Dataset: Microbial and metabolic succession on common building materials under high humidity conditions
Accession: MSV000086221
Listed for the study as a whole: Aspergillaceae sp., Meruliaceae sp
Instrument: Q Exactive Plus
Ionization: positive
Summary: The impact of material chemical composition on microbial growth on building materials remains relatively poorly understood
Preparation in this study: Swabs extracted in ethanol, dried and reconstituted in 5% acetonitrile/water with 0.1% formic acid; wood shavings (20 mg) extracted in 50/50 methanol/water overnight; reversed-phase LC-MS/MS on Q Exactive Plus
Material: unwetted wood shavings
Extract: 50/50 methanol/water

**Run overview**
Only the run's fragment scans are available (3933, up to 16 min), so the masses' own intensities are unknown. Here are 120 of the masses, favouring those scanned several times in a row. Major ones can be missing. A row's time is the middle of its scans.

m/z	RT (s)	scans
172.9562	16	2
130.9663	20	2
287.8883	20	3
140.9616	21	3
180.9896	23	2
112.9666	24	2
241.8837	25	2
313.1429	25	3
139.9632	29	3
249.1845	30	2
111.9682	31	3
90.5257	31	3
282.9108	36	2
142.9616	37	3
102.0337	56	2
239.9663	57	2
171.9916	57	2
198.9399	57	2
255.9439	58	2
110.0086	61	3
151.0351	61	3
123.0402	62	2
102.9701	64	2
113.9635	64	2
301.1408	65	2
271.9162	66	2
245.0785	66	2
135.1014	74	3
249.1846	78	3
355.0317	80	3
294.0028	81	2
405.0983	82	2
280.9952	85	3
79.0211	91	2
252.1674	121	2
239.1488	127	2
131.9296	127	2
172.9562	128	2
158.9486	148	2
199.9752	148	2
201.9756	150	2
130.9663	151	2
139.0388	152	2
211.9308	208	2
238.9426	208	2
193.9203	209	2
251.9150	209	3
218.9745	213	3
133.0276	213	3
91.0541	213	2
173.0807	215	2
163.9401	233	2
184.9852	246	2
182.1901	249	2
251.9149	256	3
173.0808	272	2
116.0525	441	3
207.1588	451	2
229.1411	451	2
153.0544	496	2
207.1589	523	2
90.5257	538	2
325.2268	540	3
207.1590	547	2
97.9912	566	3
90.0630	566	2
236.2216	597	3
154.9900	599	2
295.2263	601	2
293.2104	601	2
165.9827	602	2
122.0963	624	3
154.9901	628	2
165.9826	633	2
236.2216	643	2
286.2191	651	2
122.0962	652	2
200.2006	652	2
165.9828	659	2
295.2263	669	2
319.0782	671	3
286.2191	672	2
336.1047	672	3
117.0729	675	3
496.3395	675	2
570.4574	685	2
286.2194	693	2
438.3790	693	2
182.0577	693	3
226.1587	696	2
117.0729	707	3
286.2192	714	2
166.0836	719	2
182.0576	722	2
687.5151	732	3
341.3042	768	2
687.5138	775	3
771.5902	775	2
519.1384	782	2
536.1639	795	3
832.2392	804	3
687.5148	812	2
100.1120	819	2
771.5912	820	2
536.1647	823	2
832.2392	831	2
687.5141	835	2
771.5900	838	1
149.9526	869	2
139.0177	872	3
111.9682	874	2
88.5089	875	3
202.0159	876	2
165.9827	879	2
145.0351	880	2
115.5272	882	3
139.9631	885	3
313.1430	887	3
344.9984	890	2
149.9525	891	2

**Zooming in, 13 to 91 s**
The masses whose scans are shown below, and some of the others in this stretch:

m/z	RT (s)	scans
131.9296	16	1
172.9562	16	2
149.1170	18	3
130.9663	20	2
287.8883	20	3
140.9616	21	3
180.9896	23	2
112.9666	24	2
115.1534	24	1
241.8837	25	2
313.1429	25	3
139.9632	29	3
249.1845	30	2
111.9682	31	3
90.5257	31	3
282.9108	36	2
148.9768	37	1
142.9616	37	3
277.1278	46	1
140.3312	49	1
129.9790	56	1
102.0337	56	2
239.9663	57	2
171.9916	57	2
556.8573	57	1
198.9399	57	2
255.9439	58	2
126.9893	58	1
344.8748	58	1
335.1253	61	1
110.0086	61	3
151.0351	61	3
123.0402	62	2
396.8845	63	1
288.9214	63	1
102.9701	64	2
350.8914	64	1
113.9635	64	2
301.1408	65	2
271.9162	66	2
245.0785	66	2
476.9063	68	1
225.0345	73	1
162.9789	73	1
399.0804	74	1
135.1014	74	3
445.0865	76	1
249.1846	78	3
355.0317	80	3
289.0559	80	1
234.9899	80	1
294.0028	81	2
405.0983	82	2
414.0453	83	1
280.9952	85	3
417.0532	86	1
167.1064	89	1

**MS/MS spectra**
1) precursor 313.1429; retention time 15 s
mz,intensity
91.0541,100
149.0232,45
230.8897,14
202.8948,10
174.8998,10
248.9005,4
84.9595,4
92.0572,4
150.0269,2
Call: Benzyl butyl phthalate, CCCCOC(=O)c1ccccc1C(=O)OCc1ccccc1 or a close isomer (C19H20O4, [M+H]+). Class: Benzene and substituted derivatives.
Peaks: m/z 91.0541 C7H7+; m/z 149.0232 C8H5O3+
Ranked candidates for C19H20O4 [M+H]+: Benzyl butyl phthalate, CCCCOC(=O)c1ccccc1C(=O)OCc1ccccc1 (0.47); not listed (0.53)

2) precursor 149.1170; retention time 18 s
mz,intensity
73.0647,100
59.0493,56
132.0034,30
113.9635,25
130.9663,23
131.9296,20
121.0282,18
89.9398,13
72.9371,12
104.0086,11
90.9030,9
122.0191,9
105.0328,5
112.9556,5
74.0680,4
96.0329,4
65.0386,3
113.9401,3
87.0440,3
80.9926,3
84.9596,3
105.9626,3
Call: Ion C7H17O3+, likely [M+H]+ of C7H16O3; structure open. Class: Organooxygen compounds.
Peaks: m/z 59.0493 C3H7O+ (loss of C4H10O2); m/z 73.0647 C4H9O+ (loss of C3H8O2)

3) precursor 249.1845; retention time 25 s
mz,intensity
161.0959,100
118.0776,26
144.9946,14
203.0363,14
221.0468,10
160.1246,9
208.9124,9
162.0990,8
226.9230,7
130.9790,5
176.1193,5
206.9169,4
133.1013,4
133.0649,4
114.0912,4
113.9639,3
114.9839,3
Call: Composition C16H25O2+; not identified further. Possibly formed in the source.
Peaks: m/z 118.0776 C9H10+•; m/z 133.1013 C10H13+; m/z 161.0959 C11H13O+ (loss of C5H12O)

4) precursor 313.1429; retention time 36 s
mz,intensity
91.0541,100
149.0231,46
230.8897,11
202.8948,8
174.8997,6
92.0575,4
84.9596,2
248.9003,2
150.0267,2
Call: Benzyl butyl phthalate, CCCCOC(=O)c1ccccc1C(=O)OCc1ccccc1 or a close isomer (C19H20O4, [M+H]+). Class: Benzene and substituted derivatives.
Peaks: m/z 91.0541 C7H7+; m/z 149.0231 C8H5O3+
Ranked candidates for C19H20O4 [M+H]+: Benzyl butyl phthalate, CCCCOC(=O)c1ccccc1C(=O)OCc1ccccc1 (0.47); not listed (0.53)

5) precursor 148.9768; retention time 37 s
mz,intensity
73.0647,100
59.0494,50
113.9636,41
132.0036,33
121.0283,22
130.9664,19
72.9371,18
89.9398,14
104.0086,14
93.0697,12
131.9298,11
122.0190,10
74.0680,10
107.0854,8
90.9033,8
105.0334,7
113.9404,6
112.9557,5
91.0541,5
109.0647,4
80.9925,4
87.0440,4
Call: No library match. Formula: undetermined. Precursor loses H2O to 130.9664.

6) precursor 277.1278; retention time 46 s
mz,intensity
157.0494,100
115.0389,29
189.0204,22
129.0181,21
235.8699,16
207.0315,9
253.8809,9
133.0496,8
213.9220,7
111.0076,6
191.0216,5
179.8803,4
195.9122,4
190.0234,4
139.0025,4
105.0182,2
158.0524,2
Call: [M+H]+ of C12H20O7; a weak lead is Triethyl citrate, CCOC(=O)CC(O)(CC(=O)OCC)C(=O)OCC or something close to it. Class: Carboxylic acids and derivatives.
Peaks: m/z 111.0076 C5H3O3+; m/z 115.0389 C5H7O3+; m/z 129.0181 C5H5O4+; m/z 133.0496 C5H9O4+; m/z 157.0494 C7H9O4+
Ranked candidates for C12H20O7 [M+H]+: Triethyl citrate, CCOC(=O)CC(O)(CC(=O)OCC)C(=O)OCC (0.36); triethyl 1-hydroxypropane-1,2,3-tricarboxylate, CCOC(=O)CC(C(=O)OCC)C(O)C(=O)OCC (0.03); 2,5-diethoxy-3-ethoxycarbonyl-5-oxopentanoic acid, CCOC(=O)CC(C(=O)OCC)C(OCC)C(=O)O (0.03); not listed (0.58)

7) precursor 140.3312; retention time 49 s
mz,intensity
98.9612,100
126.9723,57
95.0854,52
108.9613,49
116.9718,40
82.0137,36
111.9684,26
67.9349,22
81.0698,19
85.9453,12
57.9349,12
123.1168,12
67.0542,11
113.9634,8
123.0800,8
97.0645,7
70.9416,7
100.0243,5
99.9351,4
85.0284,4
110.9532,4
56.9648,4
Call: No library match. Formula: undetermined.

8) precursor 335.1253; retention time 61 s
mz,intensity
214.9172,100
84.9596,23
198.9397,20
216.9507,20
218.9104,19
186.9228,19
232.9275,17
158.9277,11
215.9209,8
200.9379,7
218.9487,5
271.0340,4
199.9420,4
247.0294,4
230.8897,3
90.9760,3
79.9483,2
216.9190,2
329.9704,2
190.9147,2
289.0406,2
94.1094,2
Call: Composition C19H20NaO4+; not identified further. This ion alone may not settle the call. Some main peaks are unassigned, so the spectrum may be mixed.

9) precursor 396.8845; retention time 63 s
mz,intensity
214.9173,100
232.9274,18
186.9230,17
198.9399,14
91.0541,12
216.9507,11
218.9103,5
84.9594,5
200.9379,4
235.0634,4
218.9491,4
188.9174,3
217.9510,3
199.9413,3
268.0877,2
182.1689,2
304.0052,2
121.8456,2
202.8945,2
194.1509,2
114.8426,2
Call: Reads as inorganic or metal-containing ion.

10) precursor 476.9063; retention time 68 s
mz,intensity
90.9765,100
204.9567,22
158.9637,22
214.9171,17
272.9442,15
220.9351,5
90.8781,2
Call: Reads as inorganic or metal-containing ion.

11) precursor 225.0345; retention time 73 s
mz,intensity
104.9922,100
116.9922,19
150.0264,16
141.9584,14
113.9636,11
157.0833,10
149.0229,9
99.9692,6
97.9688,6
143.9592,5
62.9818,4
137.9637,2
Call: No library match. Candidate ion formulas, none certain: C5H9N2O8+, score 0.13.

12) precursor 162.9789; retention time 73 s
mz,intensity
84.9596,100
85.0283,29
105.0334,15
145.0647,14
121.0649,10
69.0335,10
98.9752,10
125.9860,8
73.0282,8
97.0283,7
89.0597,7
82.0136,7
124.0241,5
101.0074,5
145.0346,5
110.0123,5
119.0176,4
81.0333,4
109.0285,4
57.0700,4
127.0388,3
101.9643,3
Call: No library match. Formula: undetermined.

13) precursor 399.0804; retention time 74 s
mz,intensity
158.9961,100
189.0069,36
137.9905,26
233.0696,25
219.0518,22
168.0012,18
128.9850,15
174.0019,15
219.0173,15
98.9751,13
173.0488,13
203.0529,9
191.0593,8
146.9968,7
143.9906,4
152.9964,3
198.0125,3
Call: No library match. Formula: undetermined. Precursor loses C6H12O6 to 219.0173.

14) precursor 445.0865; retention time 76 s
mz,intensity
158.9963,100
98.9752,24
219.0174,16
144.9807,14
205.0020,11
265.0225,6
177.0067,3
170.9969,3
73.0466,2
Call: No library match. Candidate ion formulas, none certain: C11H27O14P2+, score 0.09.

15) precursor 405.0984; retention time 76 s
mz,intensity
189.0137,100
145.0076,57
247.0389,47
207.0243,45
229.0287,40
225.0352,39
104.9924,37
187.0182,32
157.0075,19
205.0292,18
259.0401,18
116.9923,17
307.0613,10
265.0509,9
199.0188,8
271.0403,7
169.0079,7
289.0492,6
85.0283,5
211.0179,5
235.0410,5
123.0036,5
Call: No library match. Formula: undetermined. Precursor loses C6H10O4 to 259.0401, C6H12O6 to 225.0352. Small ions: 85.0283 C4H5O2+.

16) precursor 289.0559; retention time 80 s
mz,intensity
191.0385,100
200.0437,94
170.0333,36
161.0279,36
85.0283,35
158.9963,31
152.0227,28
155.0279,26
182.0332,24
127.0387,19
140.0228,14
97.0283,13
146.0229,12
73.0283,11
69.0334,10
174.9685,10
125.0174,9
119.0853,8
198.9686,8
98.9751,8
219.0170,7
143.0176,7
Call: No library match. Formula: undetermined. Small ions: 85.0283 C4H5O2+, 73.0283 C3H5O2+.

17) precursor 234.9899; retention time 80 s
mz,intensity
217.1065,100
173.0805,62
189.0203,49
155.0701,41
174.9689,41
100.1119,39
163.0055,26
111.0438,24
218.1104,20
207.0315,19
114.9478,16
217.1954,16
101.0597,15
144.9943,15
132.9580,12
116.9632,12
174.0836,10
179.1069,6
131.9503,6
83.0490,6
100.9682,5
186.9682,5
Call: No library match. Formula: undetermined. Precursor loses C2H4O2 to 174.9689.

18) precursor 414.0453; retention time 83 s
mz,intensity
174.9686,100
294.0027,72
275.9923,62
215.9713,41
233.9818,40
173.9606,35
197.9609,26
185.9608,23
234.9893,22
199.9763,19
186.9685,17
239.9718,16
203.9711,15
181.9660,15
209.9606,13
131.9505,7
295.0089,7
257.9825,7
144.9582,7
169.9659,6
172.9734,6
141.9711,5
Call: Reads as inorganic or metal-containing ion.

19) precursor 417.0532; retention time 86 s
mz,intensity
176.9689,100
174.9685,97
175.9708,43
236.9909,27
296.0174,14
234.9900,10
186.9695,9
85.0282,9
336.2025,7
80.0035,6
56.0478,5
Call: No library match. Formula: undetermined. Precursor loses C6H12O6 to 236.9909. Small ions: 85.0282 C4H5O2+.

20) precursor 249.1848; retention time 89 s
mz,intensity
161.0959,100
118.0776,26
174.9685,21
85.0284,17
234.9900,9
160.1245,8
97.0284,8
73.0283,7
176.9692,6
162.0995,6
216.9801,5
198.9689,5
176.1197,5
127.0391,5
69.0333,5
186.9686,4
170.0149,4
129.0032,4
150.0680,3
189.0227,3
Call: Composition C16H25O2+; not identified further. Possibly formed in the source.
Peaks: m/z 69.0333 C4H5O+; m/z 73.0283 C3H5O2+; m/z 85.0284 C4H5O2+; m/z 97.0284 C5H5O2+; m/z 118.0776 C9H10+•; m/z 161.0959 C11H13O+ (loss of C5H12O)

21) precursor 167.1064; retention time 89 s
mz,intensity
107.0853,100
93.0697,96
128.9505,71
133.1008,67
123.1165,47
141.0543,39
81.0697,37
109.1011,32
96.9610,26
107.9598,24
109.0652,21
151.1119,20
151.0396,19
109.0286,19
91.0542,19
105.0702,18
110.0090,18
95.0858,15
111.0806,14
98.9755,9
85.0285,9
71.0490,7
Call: Ion C10H15O2+, likely [M+H]+ of C10H14O2; structure open.
Peaks: m/z 71.0490 C4H7O+ (loss of C6H8O); m/z 81.0697 C6H9+ (loss of C4H6O2); m/z 85.0285 C4H5O2+ (loss of C6H10); m/z 91.0542 C7H7+ (loss of C3H8O2); m/z 93.0697 C7H9+ (loss of C3H6O2); m/z 95.0858 C7H11+ (loss of C3H4O2); m/z 105.0702 C8H9+ (loss of C2H6O2); m/z 107.0853 C8H11+ (loss of C2H4O2); m/z 109.0286 C6H5O2+ (loss of C4H10); m/z 109.0652 C7H9O+ (loss of C3H6O); m/z 109.1011 C8H13+ (loss of C2H2O2); m/z 111.0806 C7H11O+ (loss of C3H4O); m/z 123.1165 C9H15+ (loss of CO2)
Ranked candidates for C10H14O2 [M+H]+: Nepetalactone, CC1=COC(=O)C2C(C)CCC12 (0.07); Wine lactone, CC1=CC2OC(=O)C(C)C2CC1 (0.04); not listed (0.89)

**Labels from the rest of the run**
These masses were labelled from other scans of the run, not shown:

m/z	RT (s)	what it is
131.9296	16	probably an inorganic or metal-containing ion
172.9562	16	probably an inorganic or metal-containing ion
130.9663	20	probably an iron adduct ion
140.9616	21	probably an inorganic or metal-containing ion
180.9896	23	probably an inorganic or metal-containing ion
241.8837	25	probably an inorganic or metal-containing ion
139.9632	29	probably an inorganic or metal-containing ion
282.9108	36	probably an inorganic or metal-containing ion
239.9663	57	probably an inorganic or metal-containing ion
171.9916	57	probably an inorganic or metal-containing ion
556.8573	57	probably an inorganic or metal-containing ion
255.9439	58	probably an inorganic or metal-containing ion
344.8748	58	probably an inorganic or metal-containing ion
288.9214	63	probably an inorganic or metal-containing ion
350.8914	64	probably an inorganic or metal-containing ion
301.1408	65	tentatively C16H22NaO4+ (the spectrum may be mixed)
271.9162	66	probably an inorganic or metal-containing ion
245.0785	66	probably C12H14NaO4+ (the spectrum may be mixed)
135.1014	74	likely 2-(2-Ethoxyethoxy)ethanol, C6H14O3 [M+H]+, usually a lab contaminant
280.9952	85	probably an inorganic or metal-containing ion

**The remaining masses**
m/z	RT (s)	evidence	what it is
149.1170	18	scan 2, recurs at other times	probably C7H16O3 [M+H]+ (perhaps background, or a peak's tail)
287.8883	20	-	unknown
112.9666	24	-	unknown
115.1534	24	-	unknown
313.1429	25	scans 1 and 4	Benzyl butyl phthalate or an isomer, C19H20O4 [M+H]+, usually a lab contaminant
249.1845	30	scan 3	C16H25O2+
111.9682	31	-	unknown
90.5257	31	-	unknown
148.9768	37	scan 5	unknown
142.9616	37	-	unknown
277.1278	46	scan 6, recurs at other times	tentatively Triethyl citrate or an isomer, C12H20O7 [M+H]+, usually a lab contaminant (perhaps background, or a peak's tail)
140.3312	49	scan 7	unknown
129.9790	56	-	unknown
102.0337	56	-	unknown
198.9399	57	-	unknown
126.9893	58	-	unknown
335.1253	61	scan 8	probably C19H20NaO4+ (the spectrum may be mixed)
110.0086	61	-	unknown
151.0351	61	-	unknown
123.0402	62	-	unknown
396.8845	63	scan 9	probably an inorganic or metal-containing ion
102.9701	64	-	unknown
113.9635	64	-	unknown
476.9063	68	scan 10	probably an inorganic or metal-containing ion
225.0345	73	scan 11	unknown
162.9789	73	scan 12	unknown
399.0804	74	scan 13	unknown
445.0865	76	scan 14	unknown
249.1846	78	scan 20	C16H25O2+
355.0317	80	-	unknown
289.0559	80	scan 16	unknown
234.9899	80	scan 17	unknown
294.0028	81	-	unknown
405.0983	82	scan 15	unknown
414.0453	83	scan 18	probably an inorganic or metal-containing ion
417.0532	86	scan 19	unknown
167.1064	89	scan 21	probably C10H14O2 [M+H]+